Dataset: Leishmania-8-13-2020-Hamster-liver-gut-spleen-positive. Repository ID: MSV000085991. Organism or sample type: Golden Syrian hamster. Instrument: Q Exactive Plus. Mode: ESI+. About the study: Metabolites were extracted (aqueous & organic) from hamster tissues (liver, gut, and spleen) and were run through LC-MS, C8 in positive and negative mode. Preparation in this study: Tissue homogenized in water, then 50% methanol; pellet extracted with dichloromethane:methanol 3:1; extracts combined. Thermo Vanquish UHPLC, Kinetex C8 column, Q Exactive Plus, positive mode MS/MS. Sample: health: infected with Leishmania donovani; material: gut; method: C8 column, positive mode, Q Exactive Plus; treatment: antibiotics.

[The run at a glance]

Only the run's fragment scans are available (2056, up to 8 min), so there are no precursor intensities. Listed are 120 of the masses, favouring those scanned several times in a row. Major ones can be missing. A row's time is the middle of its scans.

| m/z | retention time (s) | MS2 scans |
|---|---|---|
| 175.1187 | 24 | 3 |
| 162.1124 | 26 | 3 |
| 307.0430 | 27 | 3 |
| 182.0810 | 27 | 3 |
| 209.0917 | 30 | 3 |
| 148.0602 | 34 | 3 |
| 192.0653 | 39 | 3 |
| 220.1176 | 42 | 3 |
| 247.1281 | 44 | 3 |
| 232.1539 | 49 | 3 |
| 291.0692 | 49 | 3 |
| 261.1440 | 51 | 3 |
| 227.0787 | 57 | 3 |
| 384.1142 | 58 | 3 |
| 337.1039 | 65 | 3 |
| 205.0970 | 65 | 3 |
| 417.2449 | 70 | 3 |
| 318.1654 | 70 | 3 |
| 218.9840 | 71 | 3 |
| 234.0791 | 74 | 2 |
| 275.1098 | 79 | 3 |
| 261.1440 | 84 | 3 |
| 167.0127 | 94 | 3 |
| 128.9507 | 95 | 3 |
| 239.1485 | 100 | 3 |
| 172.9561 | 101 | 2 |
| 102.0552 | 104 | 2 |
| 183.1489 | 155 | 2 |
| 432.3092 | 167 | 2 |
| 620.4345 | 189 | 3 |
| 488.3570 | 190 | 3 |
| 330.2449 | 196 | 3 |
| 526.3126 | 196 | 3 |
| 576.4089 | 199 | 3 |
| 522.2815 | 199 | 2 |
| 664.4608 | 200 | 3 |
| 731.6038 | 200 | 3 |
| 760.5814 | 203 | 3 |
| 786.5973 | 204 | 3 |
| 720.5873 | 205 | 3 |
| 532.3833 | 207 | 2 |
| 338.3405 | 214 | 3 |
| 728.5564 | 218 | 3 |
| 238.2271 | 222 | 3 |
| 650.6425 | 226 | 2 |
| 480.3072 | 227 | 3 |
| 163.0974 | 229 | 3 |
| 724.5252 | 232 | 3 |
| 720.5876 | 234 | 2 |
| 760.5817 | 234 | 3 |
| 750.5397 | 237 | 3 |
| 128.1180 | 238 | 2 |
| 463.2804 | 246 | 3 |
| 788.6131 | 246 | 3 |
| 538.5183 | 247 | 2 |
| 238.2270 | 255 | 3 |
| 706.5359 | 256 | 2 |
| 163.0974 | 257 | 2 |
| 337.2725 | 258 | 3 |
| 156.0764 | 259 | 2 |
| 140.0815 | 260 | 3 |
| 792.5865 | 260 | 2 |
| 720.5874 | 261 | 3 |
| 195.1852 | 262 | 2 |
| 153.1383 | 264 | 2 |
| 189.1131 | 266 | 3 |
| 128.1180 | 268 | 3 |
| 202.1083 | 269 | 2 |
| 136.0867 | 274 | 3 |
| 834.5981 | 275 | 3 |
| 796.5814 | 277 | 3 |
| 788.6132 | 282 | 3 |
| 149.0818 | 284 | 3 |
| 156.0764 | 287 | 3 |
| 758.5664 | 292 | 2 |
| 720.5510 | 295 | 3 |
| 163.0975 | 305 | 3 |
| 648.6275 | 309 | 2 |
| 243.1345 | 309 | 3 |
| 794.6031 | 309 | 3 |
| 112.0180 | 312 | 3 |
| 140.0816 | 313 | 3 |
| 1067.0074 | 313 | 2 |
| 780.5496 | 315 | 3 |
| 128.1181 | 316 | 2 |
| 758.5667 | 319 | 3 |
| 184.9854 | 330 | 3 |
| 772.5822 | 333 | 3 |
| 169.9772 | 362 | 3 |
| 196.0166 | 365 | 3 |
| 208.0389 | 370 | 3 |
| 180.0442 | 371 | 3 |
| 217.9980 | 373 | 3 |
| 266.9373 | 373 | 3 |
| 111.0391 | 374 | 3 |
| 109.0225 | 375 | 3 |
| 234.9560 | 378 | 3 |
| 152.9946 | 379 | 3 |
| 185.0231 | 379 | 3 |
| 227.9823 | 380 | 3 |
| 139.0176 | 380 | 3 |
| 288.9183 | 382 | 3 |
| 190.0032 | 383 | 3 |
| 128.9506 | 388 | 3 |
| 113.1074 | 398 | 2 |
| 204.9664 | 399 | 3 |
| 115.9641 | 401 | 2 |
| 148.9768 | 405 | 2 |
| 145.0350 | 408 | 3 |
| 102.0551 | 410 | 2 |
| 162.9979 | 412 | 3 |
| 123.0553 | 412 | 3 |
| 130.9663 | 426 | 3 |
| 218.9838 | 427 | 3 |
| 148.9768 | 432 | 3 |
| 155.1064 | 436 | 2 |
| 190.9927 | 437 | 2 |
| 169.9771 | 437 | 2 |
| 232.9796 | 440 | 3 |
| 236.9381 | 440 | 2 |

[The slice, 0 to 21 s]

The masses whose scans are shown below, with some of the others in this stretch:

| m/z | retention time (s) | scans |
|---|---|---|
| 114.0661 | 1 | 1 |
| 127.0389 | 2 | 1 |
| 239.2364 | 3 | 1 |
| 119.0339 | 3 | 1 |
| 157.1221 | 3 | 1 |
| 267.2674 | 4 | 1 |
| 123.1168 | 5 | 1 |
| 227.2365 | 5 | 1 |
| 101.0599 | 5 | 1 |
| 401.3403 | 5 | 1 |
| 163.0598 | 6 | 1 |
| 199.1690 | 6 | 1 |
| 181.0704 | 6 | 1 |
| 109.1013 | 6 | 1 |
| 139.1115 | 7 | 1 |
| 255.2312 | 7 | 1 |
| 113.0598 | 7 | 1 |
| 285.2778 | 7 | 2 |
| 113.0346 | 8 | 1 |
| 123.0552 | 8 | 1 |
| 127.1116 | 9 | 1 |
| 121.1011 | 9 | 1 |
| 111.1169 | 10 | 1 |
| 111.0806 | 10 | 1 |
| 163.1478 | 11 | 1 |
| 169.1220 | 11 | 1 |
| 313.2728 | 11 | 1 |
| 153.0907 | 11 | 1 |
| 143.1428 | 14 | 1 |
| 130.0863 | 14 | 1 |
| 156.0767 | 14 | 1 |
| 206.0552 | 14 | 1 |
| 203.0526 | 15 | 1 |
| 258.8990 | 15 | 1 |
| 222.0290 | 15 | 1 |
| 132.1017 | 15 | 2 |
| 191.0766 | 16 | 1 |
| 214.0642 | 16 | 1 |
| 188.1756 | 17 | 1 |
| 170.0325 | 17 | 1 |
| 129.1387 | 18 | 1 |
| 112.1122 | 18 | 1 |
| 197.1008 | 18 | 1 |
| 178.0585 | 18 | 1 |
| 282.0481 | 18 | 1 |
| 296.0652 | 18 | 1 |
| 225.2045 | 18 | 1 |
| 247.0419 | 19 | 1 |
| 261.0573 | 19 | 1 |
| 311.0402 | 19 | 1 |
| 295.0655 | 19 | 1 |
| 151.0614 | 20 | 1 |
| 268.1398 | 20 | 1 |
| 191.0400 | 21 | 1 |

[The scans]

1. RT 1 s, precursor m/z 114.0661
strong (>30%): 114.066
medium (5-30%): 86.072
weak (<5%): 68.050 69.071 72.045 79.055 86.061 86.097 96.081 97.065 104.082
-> Tentatively Creatinine, CN1CC(=O)NC1=N or a related isomer (C4H7N3O, [M+H]+).

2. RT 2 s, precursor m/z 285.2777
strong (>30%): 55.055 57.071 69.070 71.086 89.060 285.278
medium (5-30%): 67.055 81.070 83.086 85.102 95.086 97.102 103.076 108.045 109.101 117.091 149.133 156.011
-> Tentatively stearic acid, CCCCCCCCCCCCCCCCCC(=O)O or a related isomer (C18H36O2, [M+H]+). Class: Fatty Acyls.
Annotated peaks: 55.055 = C4H7+; 57.071 = C4H9+; 67.055 = C5H7+; 69.070 = C5H9+; 71.086 = C5H11+; 81.070 = C6H9+; 83.086 = C6H11+; 85.102 = C6H13+; 95.086 = C7H11+; 97.102 = C7H13+; 103.076 = C5H11O2+; 109.101 = C8H13+; 117.091 = C6H13O2+; 149.133 = C11H17+; 285.278 = C18H37O2+ precursor

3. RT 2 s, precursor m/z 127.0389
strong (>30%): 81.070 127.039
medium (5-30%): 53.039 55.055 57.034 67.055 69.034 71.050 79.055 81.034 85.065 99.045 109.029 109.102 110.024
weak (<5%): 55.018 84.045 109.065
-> Ion formula C6H7O3+; adduct and structure open.
Annotated peaks: 53.039 = C4H5+ (loss of C2H2O3); 55.018 = C3H3O+ (loss of C3H4O2); 55.055 = C4H7+ (loss of C2O3); 57.034 = C3H5O+ (loss of C3H2O2); 69.034 = C4H5O+ (loss of C2H2O2); 71.050 = C4H7O+ (loss of C2O2); 81.034 = C5H5O+ (loss of CH2O2); 99.045 = C5H7O2+ (loss of CO); 109.029 = C6H5O2+ (loss of H2O); 127.039 = C6H7O3+ precursor

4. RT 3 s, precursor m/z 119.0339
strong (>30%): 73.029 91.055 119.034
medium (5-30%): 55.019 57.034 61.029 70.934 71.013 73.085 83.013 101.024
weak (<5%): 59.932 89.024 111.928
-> C4H7O4+; most likely C4H6O4 as [M+H]+. No structure assigned.
Annotated peaks: 55.019 = C3H3O+ (loss of CH2O2 + H2O); 57.034 = C3H5O+ (loss of CH2O3); 61.029 = C2H5O2+ (loss of C2H2O2); 71.013 = C3H3O2+ (loss of CH4O2); 73.029 = C3H5O2+ (loss of CH2O2); 83.013 = C4H3O2+ (loss of 2 H2O); 101.024 = C4H5O3+ (loss of H2O); 119.034 = C4H7O4+ precursor

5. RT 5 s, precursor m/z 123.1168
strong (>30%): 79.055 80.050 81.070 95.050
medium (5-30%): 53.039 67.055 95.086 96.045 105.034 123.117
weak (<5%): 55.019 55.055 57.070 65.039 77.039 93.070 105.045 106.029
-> Ion formula C9H15+; adduct and structure open.

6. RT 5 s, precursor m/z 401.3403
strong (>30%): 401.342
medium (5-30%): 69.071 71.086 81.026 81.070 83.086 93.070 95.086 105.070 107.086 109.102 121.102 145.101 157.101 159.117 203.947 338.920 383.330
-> Ion formula C27H45O2+; adduct and structure open. A better scan would help confirm this.
Annotated peaks: 69.071 = C5H9+; 71.086 = C5H11+; 81.070 = C6H9+; 83.086 = C6H11+; 93.070 = C7H9+; 95.086 = C7H11+; 105.070 = C8H9+; 107.086 = C8H11+; 109.102 = C8H13+; 121.102 = C9H13+; 145.101 = C11H13+; 157.101 = C12H13+; 159.117 = C12H15+; 383.330 = C27H43O+ (loss of H2O); 401.342 = C27H45O2+ precursor

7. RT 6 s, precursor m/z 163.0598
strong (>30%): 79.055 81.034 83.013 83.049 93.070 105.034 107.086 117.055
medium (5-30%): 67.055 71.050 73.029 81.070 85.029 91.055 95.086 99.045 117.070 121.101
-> Ion formula C6H11O5+; adduct and structure open.

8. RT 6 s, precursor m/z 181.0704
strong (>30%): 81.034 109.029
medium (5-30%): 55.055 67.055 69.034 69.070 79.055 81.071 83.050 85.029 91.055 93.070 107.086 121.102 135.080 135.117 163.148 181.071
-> Tentatively myo-Inositol, OC1C(O)C(O)C(O)C(O)C1O or a related isomer (C6H12O6, [M+H]+). Class: Organooxygen compounds.
Annotated peaks: 55.055 = C4H7+; 67.055 = C5H7+; 69.034 = C4H5O+; 69.070 = C5H9+; 81.034 = C5H5O+; 83.050 = C5H7O+; 85.029 = C4H5O2+; 109.029 = C6H5O2+; 181.071 = C6H13O6+ precursor

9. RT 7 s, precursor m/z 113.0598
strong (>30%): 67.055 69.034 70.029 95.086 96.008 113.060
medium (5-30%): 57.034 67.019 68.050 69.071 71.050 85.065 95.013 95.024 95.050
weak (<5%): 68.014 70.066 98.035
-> Ion formula C6H9O2+; adduct and structure open.
Annotated peaks: 57.034 = C3H5O+ (loss of C3H4O); 67.019 = C4H3O+ (loss of C2H6O); 67.055 = C5H7+ (loss of CH2O2); 69.034 = C4H5O+ (loss of C2H4O); 69.071 = C5H9+ (loss of CO2); 71.050 = C4H7O+ (loss of C2H2O); 85.065 = C5H9O+ (loss of CO); 95.050 = C6H7O+ (loss of H2O); 113.060 = C6H9O2+ precursor
Ranked candidates for C6H10O3 [M+H-H2O]+: (Hydroxyethyl)methacrylate, C=C(C)C(=O)OCCO, p=14%; something else, p=86%

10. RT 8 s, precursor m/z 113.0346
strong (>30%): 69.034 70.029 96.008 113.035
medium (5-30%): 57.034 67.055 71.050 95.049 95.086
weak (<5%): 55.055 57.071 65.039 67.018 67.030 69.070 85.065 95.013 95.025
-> [M+H]+ of C4H4N2O2; best candidate, uncertain: Uracil, O=c1cc[nH]c(=O)[nH]1.

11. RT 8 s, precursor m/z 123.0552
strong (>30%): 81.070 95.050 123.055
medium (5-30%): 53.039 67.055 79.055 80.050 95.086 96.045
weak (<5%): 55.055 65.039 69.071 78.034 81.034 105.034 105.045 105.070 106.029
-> Ion formula C6H7N2O+; adduct and structure open.

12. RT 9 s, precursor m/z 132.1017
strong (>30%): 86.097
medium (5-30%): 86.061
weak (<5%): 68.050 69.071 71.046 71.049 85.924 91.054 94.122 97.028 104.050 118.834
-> [M+H]+ of C6H13NO2; probably Leucine, CC(C)CC(N)C(=O)O or a near isomer. Class: Carboxylic acids and derivatives.
Annotated peaks: 86.061 = C4H8NO+ (loss of C2H6O); 86.097 = C5H12N+ (loss of CH2O2)

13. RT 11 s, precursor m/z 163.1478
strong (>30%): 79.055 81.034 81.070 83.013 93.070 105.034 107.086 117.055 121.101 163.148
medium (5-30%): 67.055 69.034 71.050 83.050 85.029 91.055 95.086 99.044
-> Ion formula C12H19+; adduct and structure open.

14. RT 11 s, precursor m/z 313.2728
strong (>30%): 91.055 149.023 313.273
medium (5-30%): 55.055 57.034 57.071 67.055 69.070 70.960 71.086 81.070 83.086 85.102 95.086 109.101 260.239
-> Tentatively the lipid MG 16:0 (C19H38O4, [M+H-H2O]+).
Annotated peaks: 55.055 = C4H7+; 57.034 = C3H5O+; 57.071 = C4H9+; 67.055 = C5H7+; 69.070 = C5H9+; 71.086 = C5H11+; 81.070 = C6H9+; 83.086 = C6H11+; 85.102 = C6H13+; 91.055 = C7H7+; 95.086 = C7H11+; 109.101 = C8H13+; 313.273 = C19H37O3+ precursor

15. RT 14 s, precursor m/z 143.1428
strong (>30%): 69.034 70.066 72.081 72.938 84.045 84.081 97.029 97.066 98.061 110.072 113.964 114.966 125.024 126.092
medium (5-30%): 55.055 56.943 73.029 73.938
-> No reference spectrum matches. No confident formula. Fragments with one fitting formula: 84.081 C5H10N+, 72.081 C4H10N+, 70.066 C4H8N+, 55.055 C4H7+.

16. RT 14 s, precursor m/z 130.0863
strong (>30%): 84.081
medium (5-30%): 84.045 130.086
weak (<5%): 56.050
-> [M+H]+ of C6H11NO2; best candidate, uncertain: Pipecolic acid, O=C(O)C1CCCCN1. Class: Carboxylic acids and derivatives.
Annotated peaks: 84.045 = C4H6NO+ (loss of C2H6O); 84.081 = C5H10N+ (loss of CH2O2); 130.086 = C6H12NO2+ precursor
Ranked candidates for C6H11NO2 [M+H]+: Pipecolic acid, O=C(O)C1CCCCN1, p=70%; something else, p=30%

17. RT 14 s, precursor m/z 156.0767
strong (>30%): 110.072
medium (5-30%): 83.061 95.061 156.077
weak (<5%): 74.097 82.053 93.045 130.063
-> Neutral formula C6H9N3O2 ([M+H]+); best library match histidine, SMILES NC(Cc1cnc[nH]1)C(=O)O. (Organic acids and derivatives / Carboxylic acids and derivatives).
Annotated peaks: 83.061 = C4H7N2+ (loss of C2H3NO2); 93.045 = C5H5N2+ (loss of CH5NO2); 95.061 = C5H7N2+ (loss of CH3NO2); 110.072 = C5H8N3+ histidine immonium; 156.077 = C6H10N3O2+ precursor

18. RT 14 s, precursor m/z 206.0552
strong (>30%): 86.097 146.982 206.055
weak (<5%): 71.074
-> Likely Phosphocholine, C[N+](C)(C)CCOP(=O)([O-])O (C5H14NO4P, [M+Na]+). Class: Organic phosphoric acids and derivatives.
Annotated peaks: 86.097 = C5H12N+; 146.982 = C2H5NaO4P+ (loss of C3H9N); 206.055 = C5H14NNaO4P+ precursor
Ranked candidates for C5H14NO4P [M+Na]+: Phosphocholine, C[N+](C)(C)CCOP(=O)([O-])O, p=90%; something else, p=10%

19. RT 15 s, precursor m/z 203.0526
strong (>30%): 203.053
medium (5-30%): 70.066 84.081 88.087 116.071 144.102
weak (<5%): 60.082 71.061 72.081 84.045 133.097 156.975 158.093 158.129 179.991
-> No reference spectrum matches. No confident formula.

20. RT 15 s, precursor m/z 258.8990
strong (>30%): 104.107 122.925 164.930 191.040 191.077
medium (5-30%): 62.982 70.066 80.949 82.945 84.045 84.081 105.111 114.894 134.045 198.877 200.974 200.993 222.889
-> Likely salt cluster ion: C3H3O6Na2K2+. A better scan would help confirm this.

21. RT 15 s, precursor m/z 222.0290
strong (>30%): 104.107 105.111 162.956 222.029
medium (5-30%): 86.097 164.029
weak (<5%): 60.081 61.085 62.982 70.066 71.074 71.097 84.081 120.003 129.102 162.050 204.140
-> Elutes with scan 18, and the two masses fit one molecule, C5H14NO4P, as [M+Na]+ there and [M+K]+ here. Likely Phosphocholine, C[N+](C)(C)CCOP(=O)([O-])O (C5H14NO4P, [M+K]+). Class: Organic phosphoric acids and derivatives.
Annotated peaks: 86.097 = C5H12N+; 104.107 = C5H14NO+ choline; 162.956 = C2H5KO4P+ (loss of C3H9N); 222.029 = C5H14KNO4P+ precursor
Ranked candidates for C5H14NO4P [M+K]+: Phosphocholine, C[N+](C)(C)CCOP(=O)([O-])O, p=81%; something else, p=19%

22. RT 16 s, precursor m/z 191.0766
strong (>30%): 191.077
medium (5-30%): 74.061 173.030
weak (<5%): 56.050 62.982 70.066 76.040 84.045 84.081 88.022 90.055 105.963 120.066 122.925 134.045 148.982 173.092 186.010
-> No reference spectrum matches. No confident formula. Fragments with one fitting formula: 120.066 C4H10NO3+, 90.055 C3H8NO2+, 76.040 C2H6NO2+.

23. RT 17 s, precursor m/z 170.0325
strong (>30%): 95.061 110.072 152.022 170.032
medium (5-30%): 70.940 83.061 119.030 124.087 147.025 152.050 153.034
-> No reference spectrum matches. No confident formula. Neutral losses: H2O to 152.022.

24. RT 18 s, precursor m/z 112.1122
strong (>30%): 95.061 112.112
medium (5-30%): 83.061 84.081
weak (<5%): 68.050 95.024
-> Ion formula C7H14N+; adduct and structure open. May be an in-source fragment.

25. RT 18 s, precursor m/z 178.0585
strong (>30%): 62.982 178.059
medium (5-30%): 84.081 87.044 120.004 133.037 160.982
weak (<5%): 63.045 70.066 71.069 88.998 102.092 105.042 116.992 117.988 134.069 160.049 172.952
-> Comes out with scan 17, and together they fit one molecule, C6H9N3O2, as [M+H]+ there and [M+Na]+ here. So this ion is probably C6H9N3NaO2+.

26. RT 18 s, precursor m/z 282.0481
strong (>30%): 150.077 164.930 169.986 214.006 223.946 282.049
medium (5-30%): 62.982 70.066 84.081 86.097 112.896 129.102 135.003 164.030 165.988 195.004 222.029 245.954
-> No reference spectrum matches. No confident formula. Fragments with one fitting formula: 70.066 C4H8N+.

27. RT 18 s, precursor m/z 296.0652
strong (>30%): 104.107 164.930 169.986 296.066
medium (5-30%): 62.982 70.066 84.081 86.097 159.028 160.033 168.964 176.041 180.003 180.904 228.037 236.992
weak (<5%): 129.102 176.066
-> Best ion formula, uncertain: C8H20KNO6P+.

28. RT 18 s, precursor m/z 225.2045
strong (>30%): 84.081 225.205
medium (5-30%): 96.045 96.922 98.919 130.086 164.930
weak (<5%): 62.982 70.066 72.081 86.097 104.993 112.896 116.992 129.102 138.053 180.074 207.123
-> Ion formula C10H26N4Na+; adduct and structure open. This ion alone may not settle the call.

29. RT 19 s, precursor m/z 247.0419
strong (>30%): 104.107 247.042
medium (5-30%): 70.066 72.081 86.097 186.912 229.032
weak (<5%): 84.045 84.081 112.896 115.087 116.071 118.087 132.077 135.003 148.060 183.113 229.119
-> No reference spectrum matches. Candidate ion formulas, none certain: C5H15N2O5S2+, score 0.27. Neutral losses: H2O to 229.032.

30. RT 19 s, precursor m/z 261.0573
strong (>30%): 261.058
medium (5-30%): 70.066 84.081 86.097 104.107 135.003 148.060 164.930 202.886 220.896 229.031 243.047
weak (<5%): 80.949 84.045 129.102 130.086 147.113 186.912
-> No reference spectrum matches. No confident formula. Neutral losses: CH4O to 229.031.

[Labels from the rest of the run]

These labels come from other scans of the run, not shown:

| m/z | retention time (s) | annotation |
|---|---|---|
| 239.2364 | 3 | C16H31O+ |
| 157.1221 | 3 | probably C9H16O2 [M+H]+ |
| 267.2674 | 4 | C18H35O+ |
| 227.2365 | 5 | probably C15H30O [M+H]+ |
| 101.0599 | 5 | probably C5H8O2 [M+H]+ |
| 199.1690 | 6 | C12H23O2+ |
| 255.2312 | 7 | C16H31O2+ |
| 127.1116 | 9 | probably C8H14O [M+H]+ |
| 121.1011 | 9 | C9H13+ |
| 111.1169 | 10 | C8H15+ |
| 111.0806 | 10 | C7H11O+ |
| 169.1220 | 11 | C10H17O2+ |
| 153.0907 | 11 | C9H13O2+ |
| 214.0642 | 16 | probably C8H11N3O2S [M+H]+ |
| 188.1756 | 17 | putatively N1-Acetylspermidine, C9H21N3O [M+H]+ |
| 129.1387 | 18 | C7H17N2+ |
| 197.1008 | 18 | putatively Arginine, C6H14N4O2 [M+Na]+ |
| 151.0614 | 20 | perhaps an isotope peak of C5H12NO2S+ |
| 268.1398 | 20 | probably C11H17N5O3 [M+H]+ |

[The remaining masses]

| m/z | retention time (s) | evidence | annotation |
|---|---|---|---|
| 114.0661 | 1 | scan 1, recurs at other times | tentatively Creatinine or an isomer, C4H7N3O [M+H]+ (perhaps background, or a peak's tail) |
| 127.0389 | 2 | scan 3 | C6H7O3+ |
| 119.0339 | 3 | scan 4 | probably C4H6O4 [M+H]+ |
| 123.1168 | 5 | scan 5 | probably C9H15+ |
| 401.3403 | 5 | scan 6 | probably C27H45O2+ |
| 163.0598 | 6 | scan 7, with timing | probably [M+H-H2O]+ of the molecule that gives 181.0704 (tentatively myo-Inositol or an isomer) |
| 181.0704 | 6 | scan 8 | tentatively myo-Inositol or an isomer, C6H12O6 [M+H]+ |
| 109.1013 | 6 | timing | probably [M+H-H2O]+ of the molecule that gives 127.1116 (C8H14O) |
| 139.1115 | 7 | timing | probably [M+H-H2O]+ of the molecule that gives 157.1221 (C9H16O2) |
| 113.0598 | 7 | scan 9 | C6H9O2+ |
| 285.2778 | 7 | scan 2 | tentatively stearic acid or an isomer, C18H36O2 [M+H]+ |
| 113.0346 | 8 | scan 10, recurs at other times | tentatively Uracil, C4H4N2O2 [M+H]+ (perhaps background, or a peak's tail) |
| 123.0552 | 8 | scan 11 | probably C6H7N2O+ |
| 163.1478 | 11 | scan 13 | probably C12H19+ |
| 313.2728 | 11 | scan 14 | tentatively MG 16:0, C19H38O4 [M+H-H2O]+ |
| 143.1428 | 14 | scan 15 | unknown |
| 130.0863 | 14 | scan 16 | tentatively Pipecolic acid, C6H11NO2 [M+H]+ |
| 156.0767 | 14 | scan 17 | putatively histidine, C6H9N3O2 [M+H]+ |
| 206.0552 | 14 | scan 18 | likely Phosphocholine, C5H14NO4P [M+Na]+ |
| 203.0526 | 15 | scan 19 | unknown |
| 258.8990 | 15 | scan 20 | probably a salt cluster ion |
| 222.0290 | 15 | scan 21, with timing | probably [M+K]+ of the molecule that gives 206.0552 (likely Phosphocholine) |
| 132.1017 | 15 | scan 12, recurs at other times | likely Leucine or an isomer, C6H13NO2 [M+H]+ (perhaps background, or a peak's tail) |
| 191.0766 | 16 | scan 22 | unknown |
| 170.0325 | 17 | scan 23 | unknown |
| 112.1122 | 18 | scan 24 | probably C7H14N+ |
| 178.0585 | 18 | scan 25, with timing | probably [M+Na]+ of the molecule that gives 156.0767 (putatively histidine) |
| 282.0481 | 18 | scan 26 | unknown |
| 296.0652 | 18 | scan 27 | tentatively C8H20KNO6P+ |
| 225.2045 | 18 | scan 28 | probably C10H26N4Na+ |
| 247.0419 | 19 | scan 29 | unknown |
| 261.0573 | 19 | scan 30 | unknown |
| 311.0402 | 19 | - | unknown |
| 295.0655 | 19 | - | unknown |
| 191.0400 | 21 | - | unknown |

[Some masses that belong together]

- At 3 s, 2 masses probably come from one molecule, C9H16O2: 157.1221 [M+H]+ and 139.1115 [M+H-H2O]+.
- At 6 s, 2 masses probably come from one molecule, tentatively myo-Inositol or an isomer (C6H12O6): 181.0704 [M+H]+ and 163.0598 [M+H-H2O]+.
- At 9 s, 2 masses probably come from one molecule, C8H14O: 127.1116 [M+H]+ and 109.1013 [M+H-H2O]+.
- At 14 s, 2 masses probably come from one molecule, putatively histidine (C6H9N3O2): 156.0767 [M+H]+ and 178.0585 [M+Na]+.
- At 14 s, 2 masses probably come from one molecule, likely Phosphocholine (C5H14NO4P): 206.0552 [M+Na]+ and 222.0290 [M+K]+.